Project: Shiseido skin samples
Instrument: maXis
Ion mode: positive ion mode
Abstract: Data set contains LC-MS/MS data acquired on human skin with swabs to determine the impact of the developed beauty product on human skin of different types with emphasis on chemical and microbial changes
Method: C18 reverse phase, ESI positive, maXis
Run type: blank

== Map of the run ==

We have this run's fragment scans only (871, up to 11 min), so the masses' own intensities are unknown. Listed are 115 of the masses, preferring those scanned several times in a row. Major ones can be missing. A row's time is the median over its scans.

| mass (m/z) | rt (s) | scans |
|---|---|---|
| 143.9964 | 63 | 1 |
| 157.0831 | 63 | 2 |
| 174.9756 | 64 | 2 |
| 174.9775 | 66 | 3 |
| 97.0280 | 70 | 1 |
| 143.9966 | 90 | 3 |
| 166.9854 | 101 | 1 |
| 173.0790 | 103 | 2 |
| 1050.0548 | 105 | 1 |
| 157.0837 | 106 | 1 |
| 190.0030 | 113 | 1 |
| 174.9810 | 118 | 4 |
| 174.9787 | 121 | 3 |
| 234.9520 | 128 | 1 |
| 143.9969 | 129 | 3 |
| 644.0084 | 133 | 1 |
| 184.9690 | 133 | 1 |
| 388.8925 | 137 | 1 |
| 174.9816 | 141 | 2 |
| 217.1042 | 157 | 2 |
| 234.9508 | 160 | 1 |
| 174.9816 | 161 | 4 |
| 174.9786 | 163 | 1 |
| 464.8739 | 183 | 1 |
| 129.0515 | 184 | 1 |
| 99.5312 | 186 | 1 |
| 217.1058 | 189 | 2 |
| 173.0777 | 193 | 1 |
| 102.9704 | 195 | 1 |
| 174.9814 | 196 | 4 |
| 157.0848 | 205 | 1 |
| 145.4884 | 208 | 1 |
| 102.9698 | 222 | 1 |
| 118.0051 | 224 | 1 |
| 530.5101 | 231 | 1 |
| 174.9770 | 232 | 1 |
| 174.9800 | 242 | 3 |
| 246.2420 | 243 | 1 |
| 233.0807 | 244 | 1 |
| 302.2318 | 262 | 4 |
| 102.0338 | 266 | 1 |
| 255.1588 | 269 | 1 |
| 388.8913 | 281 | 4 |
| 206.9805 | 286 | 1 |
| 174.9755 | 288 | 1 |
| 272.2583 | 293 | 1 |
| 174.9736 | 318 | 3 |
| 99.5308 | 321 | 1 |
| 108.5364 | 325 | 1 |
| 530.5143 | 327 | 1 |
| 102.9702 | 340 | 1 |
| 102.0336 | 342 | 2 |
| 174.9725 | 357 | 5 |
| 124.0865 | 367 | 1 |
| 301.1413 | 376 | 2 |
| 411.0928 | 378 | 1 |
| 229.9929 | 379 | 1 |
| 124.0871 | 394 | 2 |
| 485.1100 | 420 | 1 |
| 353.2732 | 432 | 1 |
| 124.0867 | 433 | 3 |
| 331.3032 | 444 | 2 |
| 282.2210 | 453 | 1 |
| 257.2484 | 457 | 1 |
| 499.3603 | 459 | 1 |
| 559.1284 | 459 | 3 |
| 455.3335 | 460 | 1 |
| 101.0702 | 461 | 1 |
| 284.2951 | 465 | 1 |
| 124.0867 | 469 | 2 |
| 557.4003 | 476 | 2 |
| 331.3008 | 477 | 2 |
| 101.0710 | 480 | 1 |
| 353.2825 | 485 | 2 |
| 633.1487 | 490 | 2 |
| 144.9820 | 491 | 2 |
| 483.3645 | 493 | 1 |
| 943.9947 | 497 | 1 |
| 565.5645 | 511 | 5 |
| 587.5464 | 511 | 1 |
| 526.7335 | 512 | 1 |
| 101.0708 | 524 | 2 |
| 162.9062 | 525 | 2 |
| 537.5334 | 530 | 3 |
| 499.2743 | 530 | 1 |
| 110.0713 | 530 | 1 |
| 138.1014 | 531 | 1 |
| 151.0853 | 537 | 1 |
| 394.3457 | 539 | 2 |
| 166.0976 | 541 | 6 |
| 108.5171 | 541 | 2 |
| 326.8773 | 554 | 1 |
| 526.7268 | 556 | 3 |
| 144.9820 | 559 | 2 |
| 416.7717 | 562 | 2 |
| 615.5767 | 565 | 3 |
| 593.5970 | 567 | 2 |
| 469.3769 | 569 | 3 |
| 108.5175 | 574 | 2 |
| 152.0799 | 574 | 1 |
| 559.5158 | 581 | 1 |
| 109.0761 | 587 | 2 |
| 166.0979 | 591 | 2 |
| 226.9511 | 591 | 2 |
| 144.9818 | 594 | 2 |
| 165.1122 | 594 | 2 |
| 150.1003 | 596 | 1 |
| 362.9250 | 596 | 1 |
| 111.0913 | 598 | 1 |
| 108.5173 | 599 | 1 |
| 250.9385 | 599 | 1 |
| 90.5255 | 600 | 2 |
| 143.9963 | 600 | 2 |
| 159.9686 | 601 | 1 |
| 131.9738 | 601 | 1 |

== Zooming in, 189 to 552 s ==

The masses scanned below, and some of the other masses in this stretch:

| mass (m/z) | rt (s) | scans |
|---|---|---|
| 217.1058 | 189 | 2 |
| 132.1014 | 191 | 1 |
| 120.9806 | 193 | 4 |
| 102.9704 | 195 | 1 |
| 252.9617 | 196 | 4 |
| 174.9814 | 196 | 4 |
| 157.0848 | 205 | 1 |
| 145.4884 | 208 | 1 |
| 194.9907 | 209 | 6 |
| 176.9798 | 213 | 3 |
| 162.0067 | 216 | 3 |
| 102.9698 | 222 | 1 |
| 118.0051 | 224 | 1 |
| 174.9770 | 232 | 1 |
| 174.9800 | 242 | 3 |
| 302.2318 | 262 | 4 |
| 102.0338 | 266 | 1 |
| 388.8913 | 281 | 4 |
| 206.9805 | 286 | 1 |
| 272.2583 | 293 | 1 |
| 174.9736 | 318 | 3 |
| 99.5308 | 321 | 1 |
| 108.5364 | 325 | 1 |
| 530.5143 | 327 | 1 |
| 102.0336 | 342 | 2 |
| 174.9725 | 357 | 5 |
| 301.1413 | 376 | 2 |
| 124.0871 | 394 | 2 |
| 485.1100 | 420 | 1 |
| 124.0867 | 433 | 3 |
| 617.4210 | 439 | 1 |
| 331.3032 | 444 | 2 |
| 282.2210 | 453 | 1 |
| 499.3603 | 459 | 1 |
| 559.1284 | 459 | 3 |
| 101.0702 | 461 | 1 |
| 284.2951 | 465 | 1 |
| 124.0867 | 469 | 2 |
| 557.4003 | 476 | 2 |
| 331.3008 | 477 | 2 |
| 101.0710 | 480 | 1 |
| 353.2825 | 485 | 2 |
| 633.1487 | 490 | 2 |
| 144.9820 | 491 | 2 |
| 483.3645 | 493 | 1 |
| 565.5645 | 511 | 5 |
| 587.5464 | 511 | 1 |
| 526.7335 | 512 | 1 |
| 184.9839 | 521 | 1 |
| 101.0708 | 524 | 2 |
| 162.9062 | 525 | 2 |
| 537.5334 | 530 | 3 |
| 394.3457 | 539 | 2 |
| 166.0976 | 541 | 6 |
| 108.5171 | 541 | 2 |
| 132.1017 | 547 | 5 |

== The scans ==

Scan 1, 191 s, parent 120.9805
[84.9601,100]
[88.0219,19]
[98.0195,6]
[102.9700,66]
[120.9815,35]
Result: Reads as inorganic or metal-containing ion. A better scan would help confirm this.

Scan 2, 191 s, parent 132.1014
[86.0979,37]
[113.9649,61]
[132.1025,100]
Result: C6H14NO2+; most likely C6H13NO2 as [M+H]+. No structure assigned.

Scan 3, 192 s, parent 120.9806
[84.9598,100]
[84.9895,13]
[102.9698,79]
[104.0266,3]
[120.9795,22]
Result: Reads as inorganic or metal-containing ion. A better scan would help confirm this.

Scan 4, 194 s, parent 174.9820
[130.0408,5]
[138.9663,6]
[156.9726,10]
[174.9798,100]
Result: Reads as inorganic or metal-containing ion. A better scan would help confirm this.

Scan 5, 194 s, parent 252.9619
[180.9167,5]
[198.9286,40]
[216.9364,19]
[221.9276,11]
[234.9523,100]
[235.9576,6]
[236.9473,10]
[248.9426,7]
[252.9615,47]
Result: Reads as inorganic or metal-containing ion.

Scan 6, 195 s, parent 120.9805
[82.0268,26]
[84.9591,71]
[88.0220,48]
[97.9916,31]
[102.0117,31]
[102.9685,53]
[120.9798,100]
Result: Reads as inorganic or metal-containing ion. A better scan would help confirm this.

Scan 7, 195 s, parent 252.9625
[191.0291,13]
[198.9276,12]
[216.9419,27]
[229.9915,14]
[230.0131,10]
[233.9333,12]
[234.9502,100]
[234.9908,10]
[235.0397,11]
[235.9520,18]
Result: Reads as inorganic or metal-containing ion.

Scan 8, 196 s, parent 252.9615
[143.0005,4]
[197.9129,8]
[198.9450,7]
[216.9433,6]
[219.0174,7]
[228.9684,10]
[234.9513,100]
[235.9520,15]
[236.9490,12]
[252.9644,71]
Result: Reads as inorganic or metal-containing ion.

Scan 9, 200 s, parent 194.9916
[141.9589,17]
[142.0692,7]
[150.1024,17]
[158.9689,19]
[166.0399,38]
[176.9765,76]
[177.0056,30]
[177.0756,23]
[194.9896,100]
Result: Reads as inorganic or metal-containing ion. A better scan would help confirm this.

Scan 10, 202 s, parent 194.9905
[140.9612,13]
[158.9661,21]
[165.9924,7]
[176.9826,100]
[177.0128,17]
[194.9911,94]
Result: Reads as inorganic or metal-containing ion.

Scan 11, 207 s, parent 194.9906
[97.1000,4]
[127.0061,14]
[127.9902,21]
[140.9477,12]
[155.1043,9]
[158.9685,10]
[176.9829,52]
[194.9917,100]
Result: Tentative composition C6H4NaO6+. A better scan would help confirm this.

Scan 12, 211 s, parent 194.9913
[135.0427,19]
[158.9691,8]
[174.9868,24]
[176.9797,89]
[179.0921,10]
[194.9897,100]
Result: Tentative composition C6H4NaO6+. A better scan would help confirm this.
Ranked candidates for C6H4O6 [M+Na]+: Tetrahydroxyquinone, O=C1C(O)=C(O)C(=O)C(O)=C1O: 7% | 3-hydroxyfuran-2,4-dicarboxylic acid, O=C(O)c1coc(C(=O)O)c1O (in silico): 6% | none of these: 87%

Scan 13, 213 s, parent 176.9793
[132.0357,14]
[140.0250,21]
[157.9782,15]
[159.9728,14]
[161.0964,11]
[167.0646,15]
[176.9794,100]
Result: Tentative composition C6H2NaO5+. Another ion of the same compound would help confirm this.

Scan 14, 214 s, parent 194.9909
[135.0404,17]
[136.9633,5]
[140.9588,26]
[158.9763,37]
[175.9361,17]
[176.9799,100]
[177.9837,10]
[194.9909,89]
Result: Tentative composition C6H4NaO6+. A better scan would help confirm this.

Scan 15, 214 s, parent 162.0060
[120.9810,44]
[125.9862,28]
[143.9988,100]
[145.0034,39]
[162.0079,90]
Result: Reads as inorganic or metal-containing ion. A better scan would help confirm this.

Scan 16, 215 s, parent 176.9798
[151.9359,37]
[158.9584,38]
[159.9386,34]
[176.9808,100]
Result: Tentative composition C6H2NaO5+. Another ion of the same compound would help confirm this. Much of the strong signal is not assigned to this ion.

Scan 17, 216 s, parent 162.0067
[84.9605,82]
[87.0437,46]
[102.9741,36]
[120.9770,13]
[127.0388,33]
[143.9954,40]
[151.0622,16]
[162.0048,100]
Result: Reads as inorganic or metal-containing ion. A better scan would help confirm this.

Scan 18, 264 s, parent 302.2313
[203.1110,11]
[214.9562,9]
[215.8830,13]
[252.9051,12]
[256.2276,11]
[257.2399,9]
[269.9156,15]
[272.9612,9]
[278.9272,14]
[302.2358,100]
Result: The ion is C16H32NO4+. A better scan would help confirm this.

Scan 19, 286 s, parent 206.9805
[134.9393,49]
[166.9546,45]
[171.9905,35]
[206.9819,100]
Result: Tentative composition C2H9O7P2+. A better scan would help confirm this.

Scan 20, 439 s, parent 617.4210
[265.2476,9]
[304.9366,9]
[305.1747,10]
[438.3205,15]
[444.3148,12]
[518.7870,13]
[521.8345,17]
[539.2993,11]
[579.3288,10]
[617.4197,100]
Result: Tentative composition C31H62NaO10+. Another ion of the same compound would help confirm this.

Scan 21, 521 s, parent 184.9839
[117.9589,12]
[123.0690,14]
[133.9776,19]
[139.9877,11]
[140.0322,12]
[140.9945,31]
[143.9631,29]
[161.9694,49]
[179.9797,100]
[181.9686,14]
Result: Neutral losses: CO2 to 140.9945. Formula: undetermined. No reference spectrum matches.

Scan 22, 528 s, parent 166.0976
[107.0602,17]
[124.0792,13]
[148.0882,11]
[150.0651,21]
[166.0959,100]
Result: C8H12N3O+; most likely C8H11N3O as [M+H]+. No structure assigned.
Ranked candidates for C8H11N3O [M+H]+: CC(=O)Nc1c(N)cccc1N (in silico): 10% | CC(=NO)c1cnc(C)nc1C: 5% | Cc1cc(C2CC2O)nc(N)n1 (in silico): 3% | none of these: 82%
Peak formulas, by exact mass: 166.0959 precursor | 150.0651 C7H8N3O+ loss of CH4 | 148.0882 C8H10N3+ loss of H2O | 107.0602 C6H7N2+ loss of C2H5NO

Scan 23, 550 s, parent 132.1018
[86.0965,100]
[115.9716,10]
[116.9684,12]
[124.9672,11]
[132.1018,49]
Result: C6H14NO2+; most likely C6H13NO2 as [M+H]+. No structure assigned. Likely class: Carboxylic acids and derivatives.
Ranked candidates for C6H13NO2 [M+H]+: Isoleucine, CCC(C)C(N)C(=O)O: 34% | Leucine, CC(C)CC(N)C(=O)O: 4% | none of these: 62%
Peak formulas, by exact mass: 132.1018 precursor | 86.0965 C5H12N+ loss of CH2O2

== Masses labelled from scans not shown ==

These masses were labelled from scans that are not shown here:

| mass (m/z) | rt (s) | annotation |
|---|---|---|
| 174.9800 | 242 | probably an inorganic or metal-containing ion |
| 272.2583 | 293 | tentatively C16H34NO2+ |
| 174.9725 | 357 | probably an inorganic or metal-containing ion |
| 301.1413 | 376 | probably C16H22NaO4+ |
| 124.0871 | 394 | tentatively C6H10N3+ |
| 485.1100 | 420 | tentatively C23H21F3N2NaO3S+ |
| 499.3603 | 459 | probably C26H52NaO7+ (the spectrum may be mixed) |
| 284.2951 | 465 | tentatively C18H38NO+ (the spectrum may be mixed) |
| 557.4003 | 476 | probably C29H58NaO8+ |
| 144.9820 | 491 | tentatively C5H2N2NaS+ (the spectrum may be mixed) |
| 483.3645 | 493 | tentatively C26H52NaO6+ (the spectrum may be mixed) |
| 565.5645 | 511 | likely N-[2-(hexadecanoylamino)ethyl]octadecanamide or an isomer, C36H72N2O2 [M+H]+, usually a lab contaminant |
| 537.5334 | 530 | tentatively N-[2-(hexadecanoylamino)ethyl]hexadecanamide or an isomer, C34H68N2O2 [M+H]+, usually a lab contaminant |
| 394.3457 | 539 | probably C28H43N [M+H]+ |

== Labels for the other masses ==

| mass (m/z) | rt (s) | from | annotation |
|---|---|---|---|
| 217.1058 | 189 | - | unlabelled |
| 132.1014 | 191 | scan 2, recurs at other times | probably C6H13NO2 [M+H]+ (perhaps background, or a peak's tail) |
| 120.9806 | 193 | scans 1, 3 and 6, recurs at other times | probably an inorganic or metal-containing ion (perhaps background, or a peak's tail) |
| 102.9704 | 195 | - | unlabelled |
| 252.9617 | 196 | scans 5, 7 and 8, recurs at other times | probably an inorganic or metal-containing ion (perhaps background, or a peak's tail) |
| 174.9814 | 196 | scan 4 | probably an inorganic or metal-containing ion |
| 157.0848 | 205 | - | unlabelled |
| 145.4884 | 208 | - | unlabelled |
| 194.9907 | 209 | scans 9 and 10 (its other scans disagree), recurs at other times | probably an inorganic or metal-containing ion (perhaps background, or a peak's tail) |
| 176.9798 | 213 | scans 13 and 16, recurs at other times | tentatively C6H2NaO5+ (perhaps background, or a peak's tail) |
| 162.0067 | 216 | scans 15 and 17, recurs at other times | probably an inorganic or metal-containing ion (perhaps background, or a peak's tail) |
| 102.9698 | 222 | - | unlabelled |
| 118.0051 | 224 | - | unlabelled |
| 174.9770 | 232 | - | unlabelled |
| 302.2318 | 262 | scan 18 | probably C16H32NO4+ |
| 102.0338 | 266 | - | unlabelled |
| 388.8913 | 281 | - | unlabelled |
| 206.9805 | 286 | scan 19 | tentatively C2H9O7P2+ |
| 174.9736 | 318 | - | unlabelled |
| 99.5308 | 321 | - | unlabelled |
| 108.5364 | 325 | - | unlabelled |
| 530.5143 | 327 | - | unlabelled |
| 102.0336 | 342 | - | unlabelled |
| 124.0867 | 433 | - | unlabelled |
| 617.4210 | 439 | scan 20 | tentatively C31H62NaO10+ |
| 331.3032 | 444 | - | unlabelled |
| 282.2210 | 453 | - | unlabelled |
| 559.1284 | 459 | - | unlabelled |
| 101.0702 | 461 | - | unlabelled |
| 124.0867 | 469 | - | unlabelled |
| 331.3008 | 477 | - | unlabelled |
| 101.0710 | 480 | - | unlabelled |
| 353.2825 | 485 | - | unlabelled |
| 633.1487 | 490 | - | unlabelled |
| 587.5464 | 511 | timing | probably [M+Na]+ of the molecule that gives 565.5645 (likely N-[2-(hexadecanoylamino)ethyl]octadecanamide or an isomer), usually a lab contaminant |
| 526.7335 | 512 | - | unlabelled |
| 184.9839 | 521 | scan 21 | unlabelled |
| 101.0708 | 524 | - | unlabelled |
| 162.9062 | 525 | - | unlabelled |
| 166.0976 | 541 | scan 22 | probably C8H11N3O [M+H]+ |
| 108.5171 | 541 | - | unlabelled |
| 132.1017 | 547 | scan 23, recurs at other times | probably C6H13NO2 [M+H]+ (perhaps background, or a peak's tail) |

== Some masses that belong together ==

- At 511 s, 2 masses probably come from one molecule, likely N-[2-(hexadecanoylamino)ethyl]octadecanamide or an isomer (C36H72N2O2), usually a lab contaminant: 565.5645 [M+H]+ and 587.5464 [M+Na]+.